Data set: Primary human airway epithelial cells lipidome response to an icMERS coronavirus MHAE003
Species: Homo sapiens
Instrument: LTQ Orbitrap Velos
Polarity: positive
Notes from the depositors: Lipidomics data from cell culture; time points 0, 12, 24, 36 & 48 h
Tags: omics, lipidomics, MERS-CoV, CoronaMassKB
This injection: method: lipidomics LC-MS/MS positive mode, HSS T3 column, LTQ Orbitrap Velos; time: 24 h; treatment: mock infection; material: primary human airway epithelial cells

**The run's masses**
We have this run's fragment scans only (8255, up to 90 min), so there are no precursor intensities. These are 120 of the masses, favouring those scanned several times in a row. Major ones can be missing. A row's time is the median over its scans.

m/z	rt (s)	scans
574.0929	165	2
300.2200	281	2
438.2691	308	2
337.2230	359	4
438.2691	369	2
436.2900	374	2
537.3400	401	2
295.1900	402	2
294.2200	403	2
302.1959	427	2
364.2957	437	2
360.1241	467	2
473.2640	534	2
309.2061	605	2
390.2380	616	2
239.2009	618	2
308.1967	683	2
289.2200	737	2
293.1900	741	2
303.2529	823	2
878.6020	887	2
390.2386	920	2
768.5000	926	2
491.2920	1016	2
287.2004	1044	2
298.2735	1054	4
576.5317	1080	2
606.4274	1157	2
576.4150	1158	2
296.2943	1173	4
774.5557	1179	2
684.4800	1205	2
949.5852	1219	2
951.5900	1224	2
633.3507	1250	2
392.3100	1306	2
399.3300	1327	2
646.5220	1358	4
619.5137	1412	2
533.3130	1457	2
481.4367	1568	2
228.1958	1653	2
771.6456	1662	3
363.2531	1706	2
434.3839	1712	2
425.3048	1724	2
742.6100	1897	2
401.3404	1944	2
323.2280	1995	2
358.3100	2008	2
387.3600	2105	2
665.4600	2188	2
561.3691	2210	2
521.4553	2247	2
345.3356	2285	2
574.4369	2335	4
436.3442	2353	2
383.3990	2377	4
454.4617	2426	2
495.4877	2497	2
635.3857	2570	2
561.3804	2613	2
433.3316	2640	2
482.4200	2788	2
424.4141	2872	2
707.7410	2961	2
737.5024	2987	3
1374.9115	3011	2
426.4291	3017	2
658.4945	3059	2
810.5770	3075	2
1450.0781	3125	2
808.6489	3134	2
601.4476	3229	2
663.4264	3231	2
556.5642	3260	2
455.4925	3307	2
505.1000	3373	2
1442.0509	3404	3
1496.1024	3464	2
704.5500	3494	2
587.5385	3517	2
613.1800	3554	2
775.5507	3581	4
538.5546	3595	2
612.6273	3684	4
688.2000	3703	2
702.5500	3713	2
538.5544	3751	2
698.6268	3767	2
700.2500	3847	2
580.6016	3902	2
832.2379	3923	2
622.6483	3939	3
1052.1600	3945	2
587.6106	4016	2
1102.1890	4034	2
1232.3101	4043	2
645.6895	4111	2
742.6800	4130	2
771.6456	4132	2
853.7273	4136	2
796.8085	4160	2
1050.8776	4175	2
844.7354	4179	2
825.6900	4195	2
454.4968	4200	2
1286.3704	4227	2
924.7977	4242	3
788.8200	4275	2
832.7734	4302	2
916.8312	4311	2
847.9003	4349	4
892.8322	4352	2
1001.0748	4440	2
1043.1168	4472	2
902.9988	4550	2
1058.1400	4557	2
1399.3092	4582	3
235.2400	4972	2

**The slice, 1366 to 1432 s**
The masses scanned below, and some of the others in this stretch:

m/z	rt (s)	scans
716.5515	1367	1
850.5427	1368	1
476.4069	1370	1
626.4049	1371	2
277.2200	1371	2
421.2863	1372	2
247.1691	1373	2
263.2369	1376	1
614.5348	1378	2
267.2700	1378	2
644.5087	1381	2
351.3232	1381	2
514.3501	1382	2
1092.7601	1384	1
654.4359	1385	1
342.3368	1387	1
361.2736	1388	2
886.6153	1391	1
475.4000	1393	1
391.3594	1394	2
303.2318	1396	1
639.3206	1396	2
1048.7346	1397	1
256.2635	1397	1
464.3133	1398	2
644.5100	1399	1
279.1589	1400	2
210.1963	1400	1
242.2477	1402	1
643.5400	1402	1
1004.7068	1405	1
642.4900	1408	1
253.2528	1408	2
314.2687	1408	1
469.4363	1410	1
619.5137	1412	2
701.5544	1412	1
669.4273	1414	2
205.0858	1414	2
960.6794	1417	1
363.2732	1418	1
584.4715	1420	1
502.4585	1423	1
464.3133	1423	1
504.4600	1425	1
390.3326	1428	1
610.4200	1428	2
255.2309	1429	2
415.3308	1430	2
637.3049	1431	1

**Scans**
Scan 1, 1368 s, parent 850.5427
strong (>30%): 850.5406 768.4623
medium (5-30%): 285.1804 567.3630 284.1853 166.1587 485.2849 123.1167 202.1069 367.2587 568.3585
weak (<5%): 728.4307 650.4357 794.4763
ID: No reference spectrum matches. No confident formula. Small ions: 166.1587 C11H20N+, 123.1167 C9H15+.

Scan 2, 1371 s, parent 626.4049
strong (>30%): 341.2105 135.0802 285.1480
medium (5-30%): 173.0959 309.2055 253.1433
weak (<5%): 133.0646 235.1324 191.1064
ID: C37H56NO7+; most likely C37H52O7 as [M+NH4]+. No structure assigned. Confidence 0.95.
Peak assignments:
- 341.2105 = C22H29O3+
- 309.2055 = C18H29O4+
- 285.1480 = C18H21O3+
- 253.1433 = C14H21O4+
- 235.1324 = C14H19O3+
- 173.0959 = C12H13O+
- 135.0802 = C9H11O+
- 133.0646 = C9H9O+

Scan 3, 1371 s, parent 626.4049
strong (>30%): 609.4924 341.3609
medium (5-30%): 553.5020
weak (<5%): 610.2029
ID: Composition C37H56NO7+; not identified further. This scan alone may not settle the call. Some main peaks are unassigned, so the spectrum may be mixed.

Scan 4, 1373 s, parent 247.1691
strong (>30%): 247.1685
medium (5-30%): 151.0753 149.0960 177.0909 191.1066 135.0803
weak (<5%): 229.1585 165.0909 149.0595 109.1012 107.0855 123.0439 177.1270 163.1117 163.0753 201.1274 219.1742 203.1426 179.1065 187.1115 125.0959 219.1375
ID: Composition C16H23O2+; not identified further. Confidence 1.00.
Peak assignments:
- 247.1685 = C16H23O2+ (precursor)
- 229.1585 = C16H21O+
- 219.1742 = C15H23O+
- 219.1375 = C14H19O2+
- 203.1426 = C14H19O+
- 201.1274 = C14H17O+
- 191.1066 = C12H15O2+
- 187.1115 = C13H15O+
- 179.1065 = C11H15O2+
- 177.1270 = C12H17O+
- 177.0909 = C11H13O2+
- 165.0909 = C10H13O2+
- 163.1117 = C11H15O+
- 163.0753 = C10H11O2+
- 151.0753 = C9H11O2+
- 149.0960 = C10H13O+
- 149.0595 = C9H9O2+
- 135.0803 = C9H11O+
- 125.0959 = C8H13O+
- 123.0439 = C7H7O2+
- 109.1012 = C8H13+
- 107.0855 = C8H11+

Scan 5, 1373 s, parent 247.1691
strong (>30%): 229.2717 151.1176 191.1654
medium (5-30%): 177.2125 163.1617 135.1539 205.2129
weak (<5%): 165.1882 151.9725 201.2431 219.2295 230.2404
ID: Composition C16H23O2+; not identified further. This scan alone may not settle the call. Some main peaks are unassigned, so the spectrum may be mixed.

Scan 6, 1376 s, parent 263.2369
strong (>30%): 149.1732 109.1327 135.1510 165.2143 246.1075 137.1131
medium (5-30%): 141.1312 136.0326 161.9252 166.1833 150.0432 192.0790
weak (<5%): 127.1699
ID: Best ion formula, uncertain: C18H31O+. This scan alone may not settle the call. Some main peaks are unassigned, so the spectrum may be mixed.

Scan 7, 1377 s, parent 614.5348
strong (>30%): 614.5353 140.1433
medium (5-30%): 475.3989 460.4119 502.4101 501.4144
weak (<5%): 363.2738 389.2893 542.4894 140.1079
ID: Reads as inorganic or metal-containing ion. This scan alone may not settle the call. Confidence 0.72.

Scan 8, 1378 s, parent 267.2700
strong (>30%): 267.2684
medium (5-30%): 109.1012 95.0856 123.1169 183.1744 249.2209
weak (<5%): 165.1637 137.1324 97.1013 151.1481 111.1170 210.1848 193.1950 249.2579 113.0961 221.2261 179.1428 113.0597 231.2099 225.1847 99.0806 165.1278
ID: C18H35O+; most likely C18H34O as [M+H]+. No structure assigned. Confidence 0.72.
Peak assignments:
- 267.2684 = C18H35O+ (precursor)
- 249.2579 = C18H33+
- 221.2261 = C16H29+
- 193.1950 = C14H25+
- 183.1744 = C12H23O+
- 165.1637 = C12H21+
- 151.1481 = C11H19+
- 137.1324 = C10H17+
- 123.1169 = C9H15+
- 113.0961 = C7H13O+
- 111.1170 = C8H15+
- 109.1012 = C8H13+
- 99.0806 = C6H11O+
- 97.1013 = C7H13+
- 95.0856 = C7H11+

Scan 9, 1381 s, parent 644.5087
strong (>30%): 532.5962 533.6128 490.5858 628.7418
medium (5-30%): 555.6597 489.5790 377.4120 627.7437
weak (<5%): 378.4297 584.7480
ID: Reads as inorganic or metal-containing ion. This scan alone may not settle the call. Confidence 0.75.

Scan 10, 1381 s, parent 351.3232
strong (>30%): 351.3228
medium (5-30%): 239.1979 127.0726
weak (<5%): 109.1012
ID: C19H39N6+; most likely C19H38N6 as [M+H]+. No structure assigned. Confidence 0.80.
Peak assignments:
- 351.3228 = C19H39N6+ (precursor)
- 239.1979 = C11H23N6+
- 109.1012 = C8H13+
Ranked candidates for C19H38N6 [M+H]+:
- CC(C)(C)CC(C)(C)Nc1nc(N)nc(NC(C)(C)CC(C)(C)C)n1 (in silico): 18%
- none of these: 82%

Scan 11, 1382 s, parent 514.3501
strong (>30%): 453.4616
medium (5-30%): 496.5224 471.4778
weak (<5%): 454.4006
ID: Best ion formula, uncertain: C24H53NO8P+. This scan alone may not settle the call. Some main peaks are unassigned, so the spectrum may be mixed.

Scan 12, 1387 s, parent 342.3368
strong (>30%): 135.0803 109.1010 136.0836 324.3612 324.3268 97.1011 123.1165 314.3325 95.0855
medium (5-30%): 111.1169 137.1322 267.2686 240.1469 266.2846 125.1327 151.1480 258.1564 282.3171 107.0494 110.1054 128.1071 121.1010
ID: C21H44NO2+; most likely C21H43NO2 as [M+H]+. No structure assigned. Confidence 0.88.
Peak assignments:
- 324.3268 = C21H42NO+
- 282.3171 = C19H40N+
- 267.2686 = C18H35O+
- 266.2846 = C18H36N+
- 151.1480 = C11H19+
- 137.1322 = C10H17+
- 128.1071 = C7H14NO+
- 125.1327 = C9H17+
- 123.1165 = C9H15+
- 121.1010 = C9H13+
- 111.1169 = C8H15+
- 109.1010 = C8H13+
- 97.1011 = C7H13+
- 95.0855 = C7H11+

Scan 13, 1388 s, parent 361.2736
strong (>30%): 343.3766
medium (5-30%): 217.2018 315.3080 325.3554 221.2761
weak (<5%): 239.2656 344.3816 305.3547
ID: Composition C23H37O3+; not identified further. This scan alone may not settle the call. Some main peaks are unassigned, so the spectrum may be mixed.

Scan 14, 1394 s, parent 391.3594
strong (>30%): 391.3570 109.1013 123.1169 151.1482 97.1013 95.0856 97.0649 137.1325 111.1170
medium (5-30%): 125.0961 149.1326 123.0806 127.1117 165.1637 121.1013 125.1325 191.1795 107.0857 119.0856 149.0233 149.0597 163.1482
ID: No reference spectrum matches. No confident formula. Small ions: 165.1637 C12H21+, 163.1482 C12H19+, 151.1482 C11H19+, 149.1326 C11H17+, 137.1325 C10H17+, 125.1325 C9H17+, 123.1169 C9H15+, 121.1013 C9H13+, 119.0856 C9H11+, 111.1170 C8H15+, 109.1013 C8H13+, 107.0857 C8H11+, 97.1013 C7H13+, 95.0856 C7H11+.

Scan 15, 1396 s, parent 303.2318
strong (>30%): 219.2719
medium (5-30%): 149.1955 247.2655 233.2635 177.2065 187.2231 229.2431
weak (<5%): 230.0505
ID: Composition C20H31O2+; not identified further. This scan alone may not settle the call. Some main peaks are unassigned, so the spectrum may be mixed.

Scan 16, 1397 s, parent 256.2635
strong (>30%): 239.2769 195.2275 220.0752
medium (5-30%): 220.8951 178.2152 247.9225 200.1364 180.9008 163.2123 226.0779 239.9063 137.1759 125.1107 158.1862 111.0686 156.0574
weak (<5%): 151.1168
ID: Best ion formula, uncertain: C16H34NO+. This scan alone may not settle the call. Some main peaks are unassigned, so the spectrum may be mixed.

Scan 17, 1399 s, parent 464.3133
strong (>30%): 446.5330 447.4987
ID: Composition C23H47NO6P+; not identified further. This scan alone may not settle the call. Some main peaks are unassigned, so the spectrum may be mixed.

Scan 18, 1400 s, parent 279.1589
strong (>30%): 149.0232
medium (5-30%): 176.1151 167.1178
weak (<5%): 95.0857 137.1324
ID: C16H22O4, [M+H]+: Dibutyl phthalate or an isomer (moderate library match). CCCCOC(=O)c1ccccc1C(=O)OCCCC.
Peak assignments:
- 149.0232 = C8H5O3+
- 137.1324 = C10H17+
- 95.0857 = C7H11+

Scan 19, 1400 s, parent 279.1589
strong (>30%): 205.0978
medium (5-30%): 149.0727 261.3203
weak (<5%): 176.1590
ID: Composition C16H23O4+; not identified further. This scan alone may not settle the call. Some main peaks are unassigned, so the spectrum may be mixed.

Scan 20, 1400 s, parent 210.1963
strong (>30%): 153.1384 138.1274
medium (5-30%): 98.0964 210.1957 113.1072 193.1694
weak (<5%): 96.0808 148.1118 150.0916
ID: C12H24N3+; most likely C12H23N3 as [M+H]+. No structure assigned. Confidence 0.85.
Peak assignments:
- 210.1957 = C12H24N3+ (precursor)
- 193.1694 = C12H21N2+
- 153.1384 = C9H17N2+
- 138.1274 = C9H16N+
- 113.1072 = C6H13N2+
- 98.0964 = C6H12N+

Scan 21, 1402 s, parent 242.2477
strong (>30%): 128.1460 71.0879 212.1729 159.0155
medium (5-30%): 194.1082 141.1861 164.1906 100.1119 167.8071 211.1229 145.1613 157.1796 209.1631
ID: Best ion formula, uncertain: C15H32NO+. This scan alone may not settle the call. Some main peaks are unassigned, so the spectrum may be mixed.

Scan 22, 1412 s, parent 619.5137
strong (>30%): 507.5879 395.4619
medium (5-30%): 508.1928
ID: Reads as inorganic or metal-containing ion. Confidence 0.80.

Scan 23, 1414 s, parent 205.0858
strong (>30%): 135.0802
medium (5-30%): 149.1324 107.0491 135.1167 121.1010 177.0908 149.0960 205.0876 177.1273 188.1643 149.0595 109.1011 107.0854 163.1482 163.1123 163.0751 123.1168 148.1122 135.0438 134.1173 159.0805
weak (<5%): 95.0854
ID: Composition C12H13O3+; not identified further. Confidence 0.94.
Peak assignments:
- 205.0876 = C12H13O3+ (precursor)
- 177.0908 = C11H13O2+
- 163.0751 = C10H11O2+
- 159.0805 = C11H11O+
- 149.0960 = C10H13O+
- 149.0595 = C9H9O2+
- 135.0802 = C9H11O+
- 135.0438 = C8H7O2+
- 121.1010 = C9H13+
- 107.0854 = C8H11+
- 107.0491 = C7H7O+

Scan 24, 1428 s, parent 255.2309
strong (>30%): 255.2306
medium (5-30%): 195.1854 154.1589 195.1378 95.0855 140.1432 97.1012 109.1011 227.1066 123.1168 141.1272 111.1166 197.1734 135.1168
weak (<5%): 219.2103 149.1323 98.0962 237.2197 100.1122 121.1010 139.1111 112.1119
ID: C16H31O2+; most likely C16H30O2 as [M+H]+. No structure assigned.

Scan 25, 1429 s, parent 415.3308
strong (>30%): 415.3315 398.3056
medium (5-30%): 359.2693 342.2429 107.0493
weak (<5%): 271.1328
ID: C26H43N2O2+ fits the precursor's mass; [M+H]+ of C26H42N2O2. Structure not assigned.
Peak assignments:
- 415.3315 = C26H43N2O2+ (precursor)
- 398.3056 = C26H40NO2+
- 359.2693 = C22H35N2O2+
- 342.2429 = C22H32NO2+
- 107.0493 = C7H7O+

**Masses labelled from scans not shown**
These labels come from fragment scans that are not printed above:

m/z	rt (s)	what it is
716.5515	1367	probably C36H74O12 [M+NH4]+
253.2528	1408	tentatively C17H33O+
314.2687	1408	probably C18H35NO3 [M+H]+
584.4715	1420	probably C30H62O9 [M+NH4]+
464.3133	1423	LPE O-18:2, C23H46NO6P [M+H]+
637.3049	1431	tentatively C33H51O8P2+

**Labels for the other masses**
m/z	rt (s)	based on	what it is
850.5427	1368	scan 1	unknown
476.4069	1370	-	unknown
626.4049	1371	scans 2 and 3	probably C37H52O7 [M+NH4]+
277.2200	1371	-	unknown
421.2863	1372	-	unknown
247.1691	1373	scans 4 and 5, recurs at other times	C16H23O2+ (perhaps background, or a peak's tail)
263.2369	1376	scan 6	tentatively C18H31O+ (the spectrum may be mixed)
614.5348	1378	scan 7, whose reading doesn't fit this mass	unknown
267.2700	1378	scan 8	probably C18H34O [M+H]+
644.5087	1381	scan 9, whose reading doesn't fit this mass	unknown
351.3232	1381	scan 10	probably C19H38N6 [M+H]+
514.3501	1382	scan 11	tentatively C24H53NO8P+ (the spectrum may be mixed)
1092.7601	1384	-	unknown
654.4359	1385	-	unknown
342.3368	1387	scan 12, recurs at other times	probably C21H43NO2 [M+H]+ (perhaps background, or a peak's tail)
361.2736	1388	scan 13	probably C23H37O3+ (the spectrum may be mixed)
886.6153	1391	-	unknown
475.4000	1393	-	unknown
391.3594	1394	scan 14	unknown
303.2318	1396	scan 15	probably C20H31O2+ (the spectrum may be mixed)
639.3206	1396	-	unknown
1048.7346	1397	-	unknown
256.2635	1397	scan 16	tentatively C16H34NO+ (the spectrum may be mixed)
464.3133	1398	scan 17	probably C23H47NO6P+ (the spectrum may be mixed)
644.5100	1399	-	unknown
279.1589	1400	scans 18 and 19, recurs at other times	tentatively Dibutyl phthalate or an isomer, C16H22O4 [M+H]+, usually a lab contaminant (perhaps background, or a peak's tail)
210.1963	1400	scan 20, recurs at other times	probably C12H23N3 [M+H]+ (perhaps background, or a peak's tail)
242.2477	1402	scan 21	tentatively C15H32NO+ (the spectrum may be mixed)
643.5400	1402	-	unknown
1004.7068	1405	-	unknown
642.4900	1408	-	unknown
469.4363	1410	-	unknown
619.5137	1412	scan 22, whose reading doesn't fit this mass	unknown
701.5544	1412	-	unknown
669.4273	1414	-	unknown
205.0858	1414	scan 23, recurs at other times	C12H13O3+ (perhaps background, or a peak's tail)
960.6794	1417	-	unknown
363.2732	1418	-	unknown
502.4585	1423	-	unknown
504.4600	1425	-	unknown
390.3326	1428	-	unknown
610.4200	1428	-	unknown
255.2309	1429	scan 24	probably C16H30O2 [M+H]+
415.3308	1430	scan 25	probably C26H42N2O2 [M+H]+